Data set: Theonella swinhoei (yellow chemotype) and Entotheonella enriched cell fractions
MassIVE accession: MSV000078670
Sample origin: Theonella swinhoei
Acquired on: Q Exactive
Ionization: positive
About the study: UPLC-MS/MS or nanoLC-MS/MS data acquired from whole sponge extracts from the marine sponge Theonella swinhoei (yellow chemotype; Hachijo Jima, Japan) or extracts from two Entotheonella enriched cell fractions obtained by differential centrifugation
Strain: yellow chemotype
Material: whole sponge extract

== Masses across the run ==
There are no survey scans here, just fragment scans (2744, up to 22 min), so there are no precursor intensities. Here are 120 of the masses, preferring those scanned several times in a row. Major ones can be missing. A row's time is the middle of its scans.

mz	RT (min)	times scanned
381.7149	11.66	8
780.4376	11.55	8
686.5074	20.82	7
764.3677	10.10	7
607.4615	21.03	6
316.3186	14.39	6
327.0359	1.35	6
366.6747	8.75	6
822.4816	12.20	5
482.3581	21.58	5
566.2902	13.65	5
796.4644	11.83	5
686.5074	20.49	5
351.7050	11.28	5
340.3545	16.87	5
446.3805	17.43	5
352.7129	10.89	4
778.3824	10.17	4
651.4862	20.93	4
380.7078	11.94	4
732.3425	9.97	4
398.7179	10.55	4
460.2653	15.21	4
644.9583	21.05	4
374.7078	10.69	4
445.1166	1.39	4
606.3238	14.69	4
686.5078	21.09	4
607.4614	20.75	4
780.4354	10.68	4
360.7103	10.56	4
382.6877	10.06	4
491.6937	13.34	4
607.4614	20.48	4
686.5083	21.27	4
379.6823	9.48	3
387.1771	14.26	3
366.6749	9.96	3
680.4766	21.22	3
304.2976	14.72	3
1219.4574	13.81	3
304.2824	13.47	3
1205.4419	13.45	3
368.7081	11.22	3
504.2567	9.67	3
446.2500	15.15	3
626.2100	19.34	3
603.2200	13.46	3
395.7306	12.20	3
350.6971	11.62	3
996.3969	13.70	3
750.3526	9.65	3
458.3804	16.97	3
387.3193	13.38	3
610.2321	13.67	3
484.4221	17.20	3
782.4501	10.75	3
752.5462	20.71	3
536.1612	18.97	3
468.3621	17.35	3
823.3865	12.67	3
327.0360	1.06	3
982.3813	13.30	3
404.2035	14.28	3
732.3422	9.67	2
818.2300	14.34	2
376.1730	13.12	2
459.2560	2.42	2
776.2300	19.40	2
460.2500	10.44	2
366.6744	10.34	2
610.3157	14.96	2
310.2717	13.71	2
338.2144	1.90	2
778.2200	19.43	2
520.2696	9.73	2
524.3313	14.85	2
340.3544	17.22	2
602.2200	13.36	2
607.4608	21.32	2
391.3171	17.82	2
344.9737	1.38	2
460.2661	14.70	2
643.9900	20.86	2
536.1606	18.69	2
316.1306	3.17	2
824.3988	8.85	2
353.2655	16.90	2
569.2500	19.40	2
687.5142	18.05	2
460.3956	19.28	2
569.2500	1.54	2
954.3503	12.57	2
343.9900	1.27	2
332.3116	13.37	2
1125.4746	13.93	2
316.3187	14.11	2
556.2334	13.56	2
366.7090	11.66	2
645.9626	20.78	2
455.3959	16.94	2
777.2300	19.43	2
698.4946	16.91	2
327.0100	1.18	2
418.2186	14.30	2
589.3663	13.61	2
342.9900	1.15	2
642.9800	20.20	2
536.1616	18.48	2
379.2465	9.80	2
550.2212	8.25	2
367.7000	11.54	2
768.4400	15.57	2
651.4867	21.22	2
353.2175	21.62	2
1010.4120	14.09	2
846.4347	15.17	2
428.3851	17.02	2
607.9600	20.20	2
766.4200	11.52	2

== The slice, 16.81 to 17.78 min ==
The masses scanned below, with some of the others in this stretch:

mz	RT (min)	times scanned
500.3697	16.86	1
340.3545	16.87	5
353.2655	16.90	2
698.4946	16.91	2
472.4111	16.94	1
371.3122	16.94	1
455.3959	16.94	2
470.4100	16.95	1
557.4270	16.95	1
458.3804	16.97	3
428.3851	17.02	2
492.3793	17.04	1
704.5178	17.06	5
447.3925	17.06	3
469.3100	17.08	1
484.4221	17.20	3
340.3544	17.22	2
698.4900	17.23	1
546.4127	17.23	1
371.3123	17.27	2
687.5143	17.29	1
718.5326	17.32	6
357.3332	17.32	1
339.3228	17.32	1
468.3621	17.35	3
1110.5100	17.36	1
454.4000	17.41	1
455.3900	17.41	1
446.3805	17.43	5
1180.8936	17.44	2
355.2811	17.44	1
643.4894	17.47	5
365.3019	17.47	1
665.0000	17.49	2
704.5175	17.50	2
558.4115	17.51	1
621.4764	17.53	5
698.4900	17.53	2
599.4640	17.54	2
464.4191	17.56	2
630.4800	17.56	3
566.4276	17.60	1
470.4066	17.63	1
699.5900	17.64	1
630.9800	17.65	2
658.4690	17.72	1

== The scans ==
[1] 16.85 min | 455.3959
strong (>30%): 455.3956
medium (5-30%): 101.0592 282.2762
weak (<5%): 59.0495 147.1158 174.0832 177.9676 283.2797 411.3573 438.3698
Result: Losses from the precursor: NH3 to 438.3698. Small ions: 147.1158 C11H15+, 101.0592 C5H9O2+. Formula: undetermined. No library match.

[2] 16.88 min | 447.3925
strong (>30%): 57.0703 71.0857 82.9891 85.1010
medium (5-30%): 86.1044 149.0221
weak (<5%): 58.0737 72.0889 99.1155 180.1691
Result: Ion C26H56O3P+, likely [M+H]+ of C26H55O3P; structure open.
Annotated peaks: 85.1010 = C6H13+; 82.9891 = H4O3P+; 71.0857 = C5H11+; 57.0703 = C4H9+

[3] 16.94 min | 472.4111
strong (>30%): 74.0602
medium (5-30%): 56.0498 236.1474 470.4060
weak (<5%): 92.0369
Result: Formula candidates: C31H54NO2+ 0.73. The first would be C31H53NO2 as [M+H]+. Under C31H54NO2+: assigned product ions: 74.0602 C3H8NO+, 56.0498 C3H6N+. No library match.

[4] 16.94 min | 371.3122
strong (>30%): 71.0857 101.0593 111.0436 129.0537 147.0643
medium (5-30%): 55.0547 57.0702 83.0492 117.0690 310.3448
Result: C22H42O4, seen as [M+H]+. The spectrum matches Di(2-ethylhexyl) adipate, C(=O)(CCCCC(=O)OCC(CC)CCCC)OCC(CC)CCCC (MSI level 2).
Annotated peaks: 147.0643 = C6H11O4+; 129.0537 = C6H9O3+; 111.0436 = C6H7O2+; 101.0593 = C5H9O2+; 83.0492 = C5H7O+; 71.0857 = C5H11+; 57.0702 = C4H9+ (*CCCC); 55.0547 = C4H7+

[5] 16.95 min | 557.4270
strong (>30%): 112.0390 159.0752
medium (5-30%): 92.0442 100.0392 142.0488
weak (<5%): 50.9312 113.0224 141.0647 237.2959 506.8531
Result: Ion formula probably C34H57N2O4+.
Annotated peaks: 159.0752 = C6H11N2O3+; 142.0488 = C6H8NO3+; 141.0647 = C6H9N2O2+; 113.0224 = C5H5O3+; 112.0390 = C5H6NO2+; 100.0392 = C4H6NO2+

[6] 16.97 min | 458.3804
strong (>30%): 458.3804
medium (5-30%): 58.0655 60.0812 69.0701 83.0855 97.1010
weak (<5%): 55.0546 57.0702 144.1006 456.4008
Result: The ion is C26H52NO5+.
Annotated peaks: 458.3804 = C26H52NO5+ (precursor); 144.1006 = C7H14NO2+; 97.1010 = C7H13+; 83.0855 = C6H11+; 69.0701 = C5H9+; 60.0812 = C3H10N+; 58.0655 = C3H8N+; 57.0702 = C4H9+; 55.0546 = C4H7+

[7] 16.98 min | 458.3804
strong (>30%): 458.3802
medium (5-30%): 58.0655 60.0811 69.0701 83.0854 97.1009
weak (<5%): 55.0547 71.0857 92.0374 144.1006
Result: The ion is C26H52NO5+.
Annotated peaks: 458.3802 = C26H52NO5+ (precursor); 144.1006 = C7H14NO2+; 97.1009 = C7H13+; 83.0854 = C6H11+; 71.0857 = C5H11+; 69.0701 = C5H9+; 60.0811 = C3H10N+; 58.0655 = C3H8N+; 55.0547 = C4H7+

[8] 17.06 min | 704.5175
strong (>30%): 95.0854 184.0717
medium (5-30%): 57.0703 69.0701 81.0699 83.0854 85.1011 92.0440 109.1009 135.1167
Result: Lipid: PC 30:1 (C38H74NO8P, [M+H]+).
Annotated peaks: 184.0717 = C5H15NO4P+; 135.1167 = C10H15+; 109.1009 = C8H13+; 95.0854 = C7H11+; 85.1011 = C6H13+; 83.0854 = C6H11+; 81.0699 = C6H9+; 69.0701 = C5H9+; 57.0703 = C4H9+

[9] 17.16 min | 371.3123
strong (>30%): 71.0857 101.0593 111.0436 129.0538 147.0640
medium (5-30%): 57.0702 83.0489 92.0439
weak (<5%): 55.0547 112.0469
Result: Level 2: Di(2-ethylhexyl) adipate | C22H42O4 | [M+H]+ | CCCCC(CC)COC(=O)CCCCC(=O)OCC(CC)CCCC.
Annotated peaks: 147.0640 = C6H11O4+; 129.0538 = C6H9O3+; 111.0436 = C6H7O2+; 101.0593 = C5H9O2+; 83.0489 = C5H7O+; 71.0857 = C5H11+; 57.0702 = C4H9+ (*CCCC); 55.0547 = C4H7+

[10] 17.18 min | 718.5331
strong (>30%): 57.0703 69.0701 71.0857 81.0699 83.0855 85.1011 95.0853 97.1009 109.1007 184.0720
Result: The ion is C39H77NO8P+.
Annotated peaks: 184.0720 = C5H15NO4P+; 109.1007 = C8H13+; 97.1009 = C7H13+; 95.0853 = C7H11+; 85.1011 = C6H13+; 83.0855 = C6H11+; 81.0699 = C6H9+; 71.0857 = C5H11+; 69.0701 = C5H9+; 57.0703 = C4H9+

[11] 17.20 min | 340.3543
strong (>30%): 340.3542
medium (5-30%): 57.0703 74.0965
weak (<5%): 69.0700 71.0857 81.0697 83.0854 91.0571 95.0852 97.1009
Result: The ion is C22H46NO+.
Annotated peaks: 340.3542 = C22H46NO+ (precursor); 97.1009 = C7H13+; 95.0852 = C7H11+; 83.0854 = C6H11+; 81.0697 = C6H9+; 74.0965 = C4H12N+; 71.0857 = C5H11+; 69.0700 = C5H9+; 57.0703 = C4H9+

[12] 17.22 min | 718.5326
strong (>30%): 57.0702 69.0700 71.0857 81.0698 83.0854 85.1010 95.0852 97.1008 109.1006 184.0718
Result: Fragments are those of a phosphatidylcholine. Mass fits PC 31:1, C39H76NO8P, as [M+H]+. Only the total of carbons and double bonds is known.
Annotated peaks: 184.0718 = C5H15NO4P+; 109.1006 = C8H13+; 97.1008 = C7H13+; 95.0852 = C7H11+; 85.1010 = C6H13+; 83.0854 = C6H11+; 81.0698 = C6H9+; 71.0857 = C5H11+; 69.0700 = C5H9+; 57.0702 = C4H9+

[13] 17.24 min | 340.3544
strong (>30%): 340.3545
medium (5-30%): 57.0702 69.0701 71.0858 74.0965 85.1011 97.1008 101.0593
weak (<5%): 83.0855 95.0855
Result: The ion is C22H46NO+.
Annotated peaks: 340.3545 = C22H46NO+ (precursor); 97.1008 = C7H13+; 95.0855 = C7H11+; 85.1011 = C6H13+; 83.0855 = C6H11+; 74.0965 = C4H12N+; 71.0858 = C5H11+; 69.0701 = C5H9+; 57.0702 = C4H9+

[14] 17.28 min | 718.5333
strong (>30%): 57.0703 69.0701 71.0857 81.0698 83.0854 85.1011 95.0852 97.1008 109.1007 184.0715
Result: The ion is C39H77NO8P+.
Annotated peaks: 184.0715 = C5H15NO4P+; 109.1007 = C8H13+; 97.1008 = C7H13+; 95.0852 = C7H11+; 85.1011 = C6H13+; 83.0854 = C6H11+; 81.0698 = C6H9+; 71.0857 = C5H11+; 69.0701 = C5H9+; 57.0703 = C4H9+

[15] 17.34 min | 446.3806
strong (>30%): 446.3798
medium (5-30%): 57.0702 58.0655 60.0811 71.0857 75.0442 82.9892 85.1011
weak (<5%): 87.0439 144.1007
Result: The ion is C25H52NO5+.
Annotated peaks: 446.3798 = C25H52NO5+ (precursor); 144.1007 = C7H14NO2+; 87.0439 = C4H7O2+; 85.1011 = C6H13+; 75.0442 = C3H7O2+; 71.0857 = C5H11+; 60.0811 = C3H10N+; 58.0655 = C3H8N+; 57.0702 = C4H9+

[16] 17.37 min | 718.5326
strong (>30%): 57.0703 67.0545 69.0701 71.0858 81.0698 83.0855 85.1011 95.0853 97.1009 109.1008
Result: The ion is C39H77NO8P+.
Annotated peaks: 109.1008 = C8H13+; 97.1009 = C7H13+; 95.0853 = C7H11+; 85.1011 = C6H13+; 83.0855 = C6H11+; 81.0698 = C6H9+; 71.0858 = C5H11+; 69.0701 = C5H9+; 67.0545 = C5H7+; 57.0703 = C4H9+

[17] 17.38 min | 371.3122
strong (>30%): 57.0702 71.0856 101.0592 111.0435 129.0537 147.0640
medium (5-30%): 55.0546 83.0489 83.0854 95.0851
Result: Level 2: Di(2-ethylhexyl) adipate | C22H42O4 | [M+H]+ | CCCCC(CC)COC(=O)CCCCC(=O)OCC(CC)CCCC.
Annotated peaks: 147.0640 = C6H11O4+; 129.0537 = C6H9O3+; 111.0435 = C6H7O2+; 101.0592 = C5H9O2+; 83.0489 = C5H7O+; 71.0856 = C5H11+; 57.0702 = C4H9+ (*CCCC); 55.0546 = C4H7+

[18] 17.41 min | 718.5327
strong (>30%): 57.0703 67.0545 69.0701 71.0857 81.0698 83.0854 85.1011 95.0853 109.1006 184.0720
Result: phosphatidylcholine; PC 31:1; C39H76NO8P; [M+H]+.
Annotated peaks: 184.0720 = C5H15NO4P+; 109.1006 = C8H13+; 95.0853 = C7H11+; 85.1011 = C6H13+; 83.0854 = C6H11+; 81.0698 = C6H9+; 71.0857 = C5H11+; 69.0701 = C5H9+; 67.0545 = C5H7+; 57.0703 = C4H9+

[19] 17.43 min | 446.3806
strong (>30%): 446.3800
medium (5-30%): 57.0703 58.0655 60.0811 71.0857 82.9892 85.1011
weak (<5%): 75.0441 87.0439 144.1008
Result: The ion is C25H52NO5+.
Annotated peaks: 446.3800 = C25H52NO5+ (precursor); 144.1008 = C7H14NO2+; 87.0439 = C4H7O2+; 85.1011 = C6H13+; 75.0441 = C3H7O2+; 71.0857 = C5H11+; 60.0811 = C3H10N+; 58.0655 = C3H8N+; 57.0703 = C4H9+

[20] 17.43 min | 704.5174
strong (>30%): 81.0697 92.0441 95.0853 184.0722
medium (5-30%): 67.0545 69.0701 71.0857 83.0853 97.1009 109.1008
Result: phosphatidylcholine; PC 30:1; C38H74NO8P; [M+H]+.
Annotated peaks: 184.0722 = C5H15NO4P+; 109.1008 = C8H13+; 97.1009 = C7H13+; 95.0853 = C7H11+; 83.0853 = C6H11+; 81.0697 = C6H9+; 71.0857 = C5H11+; 69.0701 = C5H9+; 67.0545 = C5H7+

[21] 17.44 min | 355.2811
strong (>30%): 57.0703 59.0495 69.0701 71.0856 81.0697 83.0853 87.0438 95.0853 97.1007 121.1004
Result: Ion C21H39O4+, likely [M+H]+ of C21H38O4; structure open.
Annotated peaks: 121.1004 = C9H13+; 97.1007 = C7H13+; 95.0853 = C7H11+; 87.0438 = C4H7O2+; 83.0853 = C6H11+; 81.0697 = C6H9+; 71.0856 = C5H11+; 69.0701 = C5H9+; 59.0495 = C3H7O+; 57.0703 = C4H9+

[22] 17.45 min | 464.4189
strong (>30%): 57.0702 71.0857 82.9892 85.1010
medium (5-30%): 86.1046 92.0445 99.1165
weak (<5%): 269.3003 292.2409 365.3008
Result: Small ions: 99.1165 C7H15+, 85.1010 C6H13+, 71.0857 C5H11+, 57.0702 C4H9+. Formula: undetermined. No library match.

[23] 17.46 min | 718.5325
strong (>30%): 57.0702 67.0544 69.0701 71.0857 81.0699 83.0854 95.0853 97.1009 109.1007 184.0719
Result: The ion is C39H77NO8P+.
Annotated peaks: 184.0719 = C5H15NO4P+; 109.1007 = C8H13+; 97.1009 = C7H13+; 95.0853 = C7H11+; 83.0854 = C6H11+; 81.0699 = C6H9+; 71.0857 = C5H11+; 69.0701 = C5H9+; 67.0544 = C5H7+; 57.0702 = C4H9+

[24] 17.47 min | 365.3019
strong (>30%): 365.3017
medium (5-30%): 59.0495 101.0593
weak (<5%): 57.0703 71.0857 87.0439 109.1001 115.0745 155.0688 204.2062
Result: Formula candidates: C23H41O3+ 0.78. Under C23H41O3+: assigned ions: 155.0688 C8H11O3+, 115.0745 C6H11O2+, 109.1001 C8H13+, 101.0593 C5H9O2+, 87.0439 C4H7O2+, 71.0857 C5H11+, 59.0495 C3H7O+, 57.0703 C4H9+. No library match.

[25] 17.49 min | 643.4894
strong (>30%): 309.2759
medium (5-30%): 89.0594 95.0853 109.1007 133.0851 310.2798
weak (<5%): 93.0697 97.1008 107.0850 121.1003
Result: Small ions: 133.0851 C6H13O3+, 109.1007 C8H13+, 95.0853 C7H11+, 89.0594 C4H9O2+. Formula: undetermined. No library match.

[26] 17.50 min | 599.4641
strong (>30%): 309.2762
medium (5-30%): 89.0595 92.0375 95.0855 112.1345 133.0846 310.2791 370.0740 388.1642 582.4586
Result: Small ions: 95.0855 C7H11+, 89.0595 C4H9O2+. Often a marker: 89.0595 (polyethylene glycol unit); isomers are possible. Formula: undetermined. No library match.

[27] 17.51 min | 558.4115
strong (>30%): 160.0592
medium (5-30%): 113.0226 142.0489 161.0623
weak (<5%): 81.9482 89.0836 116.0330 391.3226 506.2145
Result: Formula candidates: C34H56NO5+ 0.74. Under C34H56NO5+: assigned ions: 160.0592 C6H10NO4+, 142.0489 C6H8NO3+, 116.0330 C4H6NO3+, 113.0226 C5H5O3+. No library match.

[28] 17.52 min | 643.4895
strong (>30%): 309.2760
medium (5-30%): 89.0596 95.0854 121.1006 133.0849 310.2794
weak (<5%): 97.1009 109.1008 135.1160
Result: Small ions: 121.1006 C9H13+, 95.0854 C7H11+, 89.0596 C4H9O2+. Formula: undetermined. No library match.

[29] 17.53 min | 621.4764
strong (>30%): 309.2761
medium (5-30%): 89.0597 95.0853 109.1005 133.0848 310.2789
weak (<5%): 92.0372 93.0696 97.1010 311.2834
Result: Small ions: 109.1005 C8H13+, 95.0853 C7H11+, 89.0597 C4H9O2+. Formula: undetermined. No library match.

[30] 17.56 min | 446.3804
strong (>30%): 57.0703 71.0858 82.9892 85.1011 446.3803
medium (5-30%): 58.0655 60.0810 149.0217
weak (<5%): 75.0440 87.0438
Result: The ion is C25H52NO5+.
Annotated peaks: 446.3803 = C25H52NO5+ (precursor); 87.0438 = C4H7O2+; 85.1011 = C6H13+; 75.0440 = C3H7O2+; 71.0858 = C5H11+; 60.0810 = C3H10N+; 58.0655 = C3H8N+; 57.0703 = C4H9+

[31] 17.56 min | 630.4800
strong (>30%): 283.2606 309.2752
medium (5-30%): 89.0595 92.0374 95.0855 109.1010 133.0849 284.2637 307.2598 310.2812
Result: Small ions: 133.0849 C6H13O3+, 109.1010 C8H13+, 95.0855 C7H11+, 89.0595 C4H9O2+. Often a marker: 89.0595 (polyethylene glycol unit); isomers are possible. Formula: undetermined. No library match.

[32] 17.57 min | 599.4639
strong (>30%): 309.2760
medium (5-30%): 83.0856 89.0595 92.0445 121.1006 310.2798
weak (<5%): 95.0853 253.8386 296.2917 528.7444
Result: Small ions: 121.1006 C9H13+, 89.0595 C4H9O2+, 83.0856 C6H11+. Formula: undetermined. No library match.

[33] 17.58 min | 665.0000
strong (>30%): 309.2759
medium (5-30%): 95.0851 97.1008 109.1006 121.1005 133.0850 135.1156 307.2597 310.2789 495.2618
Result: Small ions: 135.1156 C10H15+, 133.0850 C6H13O3+, 121.1005 C9H13+, 109.1006 C8H13+, 97.1008 C7H13+, 95.0851 C7H11+. Formula: undetermined. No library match.

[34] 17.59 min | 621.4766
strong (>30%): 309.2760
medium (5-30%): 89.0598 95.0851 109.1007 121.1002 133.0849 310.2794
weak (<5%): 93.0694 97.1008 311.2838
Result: Small ions: 133.0849 C6H13O3+, 121.1002 C9H13+, 109.1007 C8H13+, 95.0851 C7H11+, 89.0598 C4H9O2+. Formula: undetermined. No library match.

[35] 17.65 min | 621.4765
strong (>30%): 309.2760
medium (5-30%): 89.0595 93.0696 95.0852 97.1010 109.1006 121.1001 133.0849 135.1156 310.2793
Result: Small ions: 135.1156 C10H15+, 121.1001 C9H13+, 109.1006 C8H13+, 97.1010 C7H13+, 95.0852 C7H11+, 93.0696 C7H9+, 89.0595 C4H9O2+. Formula: undetermined. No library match.

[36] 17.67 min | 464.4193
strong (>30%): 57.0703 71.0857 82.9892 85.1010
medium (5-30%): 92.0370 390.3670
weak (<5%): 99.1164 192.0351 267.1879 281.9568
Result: Ion formula probably C26H59NO3P+. This ion alone may not settle the call.
Annotated peaks: 99.1164 = C7H15+; 85.1010 = C6H13+; 82.9892 = H4O3P+; 71.0857 = C5H11+; 57.0703 = C4H9+

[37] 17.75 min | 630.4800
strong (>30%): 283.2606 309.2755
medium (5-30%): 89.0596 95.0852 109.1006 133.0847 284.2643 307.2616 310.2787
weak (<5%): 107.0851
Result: Small ions: 109.1006 C8H13+, 95.0852 C7H11+, 89.0596 C4H9O2+. Often a marker: 89.0596 (polyethylene glycol unit); isomers are possible. Formula candidates: C37H64N3O5+ 0.27. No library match.

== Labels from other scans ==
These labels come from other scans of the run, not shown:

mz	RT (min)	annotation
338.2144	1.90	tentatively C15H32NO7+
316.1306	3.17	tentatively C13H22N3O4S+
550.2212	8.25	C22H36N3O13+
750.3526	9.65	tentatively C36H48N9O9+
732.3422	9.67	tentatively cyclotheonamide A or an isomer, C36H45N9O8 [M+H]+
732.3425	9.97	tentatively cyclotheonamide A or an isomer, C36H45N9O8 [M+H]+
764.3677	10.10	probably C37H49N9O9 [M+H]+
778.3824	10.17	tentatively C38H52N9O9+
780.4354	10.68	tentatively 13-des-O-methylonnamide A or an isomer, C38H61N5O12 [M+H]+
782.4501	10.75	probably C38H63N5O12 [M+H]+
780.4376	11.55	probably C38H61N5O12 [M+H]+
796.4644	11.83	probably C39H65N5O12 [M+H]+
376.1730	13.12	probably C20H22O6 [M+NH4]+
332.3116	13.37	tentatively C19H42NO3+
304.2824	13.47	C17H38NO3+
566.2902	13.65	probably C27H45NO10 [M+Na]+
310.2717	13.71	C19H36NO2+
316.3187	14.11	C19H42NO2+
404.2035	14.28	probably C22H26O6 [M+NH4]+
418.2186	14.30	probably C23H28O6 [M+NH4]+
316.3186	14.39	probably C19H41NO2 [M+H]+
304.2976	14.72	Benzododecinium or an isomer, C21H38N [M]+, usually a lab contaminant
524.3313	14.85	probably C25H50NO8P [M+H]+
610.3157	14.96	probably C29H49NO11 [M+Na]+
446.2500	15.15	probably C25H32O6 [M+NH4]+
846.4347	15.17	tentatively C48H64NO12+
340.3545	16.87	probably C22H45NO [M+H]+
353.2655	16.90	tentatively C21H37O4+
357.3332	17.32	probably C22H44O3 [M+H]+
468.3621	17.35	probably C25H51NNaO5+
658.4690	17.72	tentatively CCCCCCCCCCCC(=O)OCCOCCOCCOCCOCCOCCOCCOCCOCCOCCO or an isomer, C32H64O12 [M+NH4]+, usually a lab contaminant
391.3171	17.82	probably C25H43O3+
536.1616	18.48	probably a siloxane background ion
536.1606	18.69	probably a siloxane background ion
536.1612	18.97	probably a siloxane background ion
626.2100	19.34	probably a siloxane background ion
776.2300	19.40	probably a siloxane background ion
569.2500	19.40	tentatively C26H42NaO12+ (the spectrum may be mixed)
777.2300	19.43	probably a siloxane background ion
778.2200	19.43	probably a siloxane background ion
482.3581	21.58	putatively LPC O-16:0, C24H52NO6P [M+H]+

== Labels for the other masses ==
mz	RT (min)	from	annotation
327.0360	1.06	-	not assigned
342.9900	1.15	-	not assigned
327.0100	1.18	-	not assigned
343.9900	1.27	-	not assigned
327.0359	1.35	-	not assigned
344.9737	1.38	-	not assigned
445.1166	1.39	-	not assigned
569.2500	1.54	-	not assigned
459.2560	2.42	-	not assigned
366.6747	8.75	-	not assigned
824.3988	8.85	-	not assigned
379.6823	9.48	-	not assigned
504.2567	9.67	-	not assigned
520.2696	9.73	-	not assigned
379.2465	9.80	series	likely a PEG-type polymer or detergent, one of a series 44.026 Da apart in neutral mass
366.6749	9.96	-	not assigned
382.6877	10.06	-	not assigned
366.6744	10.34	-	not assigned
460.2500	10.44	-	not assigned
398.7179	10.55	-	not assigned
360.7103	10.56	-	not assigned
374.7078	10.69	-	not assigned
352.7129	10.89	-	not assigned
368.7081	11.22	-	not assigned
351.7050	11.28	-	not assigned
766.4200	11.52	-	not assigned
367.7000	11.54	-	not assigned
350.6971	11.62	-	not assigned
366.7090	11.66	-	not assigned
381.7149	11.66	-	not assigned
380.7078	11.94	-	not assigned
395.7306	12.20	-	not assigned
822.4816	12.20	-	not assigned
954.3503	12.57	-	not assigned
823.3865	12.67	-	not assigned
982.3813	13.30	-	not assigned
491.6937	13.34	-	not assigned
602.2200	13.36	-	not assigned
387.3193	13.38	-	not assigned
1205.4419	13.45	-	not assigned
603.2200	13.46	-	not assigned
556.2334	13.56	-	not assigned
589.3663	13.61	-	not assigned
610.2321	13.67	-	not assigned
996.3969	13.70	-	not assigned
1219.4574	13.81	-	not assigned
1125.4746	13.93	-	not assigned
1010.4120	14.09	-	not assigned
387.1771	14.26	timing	probably [M+H]+ of the molecule that gives 404.2035 (C22H26O6)
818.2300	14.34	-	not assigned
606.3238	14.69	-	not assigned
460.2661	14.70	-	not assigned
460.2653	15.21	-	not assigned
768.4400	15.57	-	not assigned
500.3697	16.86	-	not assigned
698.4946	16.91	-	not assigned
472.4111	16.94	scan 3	not assigned
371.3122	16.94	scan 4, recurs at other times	putatively Di(2-ethylhexyl) adipate, C22H42O4 [M+H]+, usually a lab contaminant (perhaps background, or a peak's tail)
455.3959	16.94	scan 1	not assigned
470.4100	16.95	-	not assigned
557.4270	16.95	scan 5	tentatively C34H57N2O4+
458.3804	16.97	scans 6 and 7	C26H52NO5+
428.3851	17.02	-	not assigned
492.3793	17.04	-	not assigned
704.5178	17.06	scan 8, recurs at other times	PC 30:1, C38H74NO8P [M+H]+ (perhaps background, or a peak's tail)
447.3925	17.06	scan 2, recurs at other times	probably C26H55O3P [M+H]+ (perhaps background, or a peak's tail)
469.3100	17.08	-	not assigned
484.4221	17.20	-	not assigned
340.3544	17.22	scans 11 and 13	C22H46NO+
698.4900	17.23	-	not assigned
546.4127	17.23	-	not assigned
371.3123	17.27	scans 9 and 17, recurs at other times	putatively Di(2-ethylhexyl) adipate, C22H42O4 [M+H]+, usually a lab contaminant (perhaps background, or a peak's tail)
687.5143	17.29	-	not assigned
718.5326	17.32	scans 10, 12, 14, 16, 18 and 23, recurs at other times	PC 31:1, C39H76NO8P [M+H]+ (perhaps background, or a peak's tail)
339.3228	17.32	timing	probably [M+H-H2O]+ of the molecule that gives 357.3332 (C22H44O3)
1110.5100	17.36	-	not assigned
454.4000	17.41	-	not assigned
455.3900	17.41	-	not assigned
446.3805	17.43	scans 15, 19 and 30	C25H52NO5+
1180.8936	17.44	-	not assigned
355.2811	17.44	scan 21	probably C21H38O4 [M+H]+
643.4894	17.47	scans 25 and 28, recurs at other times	not assigned (perhaps background, or a peak's tail)
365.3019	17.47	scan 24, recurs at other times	not assigned (perhaps background, or a peak's tail)
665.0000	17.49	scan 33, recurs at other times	not assigned (perhaps background, or a peak's tail)
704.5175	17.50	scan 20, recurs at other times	PC 30:1, C38H74NO8P [M+H]+ (perhaps background, or a peak's tail)
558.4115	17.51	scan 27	not assigned
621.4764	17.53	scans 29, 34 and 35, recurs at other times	not assigned (perhaps background, or a peak's tail)
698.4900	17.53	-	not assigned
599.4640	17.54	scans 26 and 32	not assigned
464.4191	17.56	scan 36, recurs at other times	tentatively C26H59NO3P+ (perhaps background, or a peak's tail)
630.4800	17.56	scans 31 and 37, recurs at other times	not assigned (perhaps background, or a peak's tail)
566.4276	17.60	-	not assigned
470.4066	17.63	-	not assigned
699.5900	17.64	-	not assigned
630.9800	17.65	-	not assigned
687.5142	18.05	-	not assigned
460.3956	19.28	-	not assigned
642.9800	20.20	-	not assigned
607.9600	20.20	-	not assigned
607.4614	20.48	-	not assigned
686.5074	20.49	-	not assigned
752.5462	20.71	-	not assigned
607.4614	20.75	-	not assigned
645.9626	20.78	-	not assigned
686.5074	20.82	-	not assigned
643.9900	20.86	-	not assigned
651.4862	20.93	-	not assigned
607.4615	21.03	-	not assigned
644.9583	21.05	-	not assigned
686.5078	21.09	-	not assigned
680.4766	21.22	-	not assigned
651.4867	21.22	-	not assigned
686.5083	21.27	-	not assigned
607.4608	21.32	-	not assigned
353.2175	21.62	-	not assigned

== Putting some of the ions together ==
- At 14.28 min, 2 masses probably come from one molecule, C22H26O6: 404.2035 [M+NH4]+ and 387.1771 [M+H]+.
- At 17.32 min, 2 masses probably come from one molecule, C22H44O3: 357.3332 [M+H]+ and 339.3228 [M+H-H2O]+.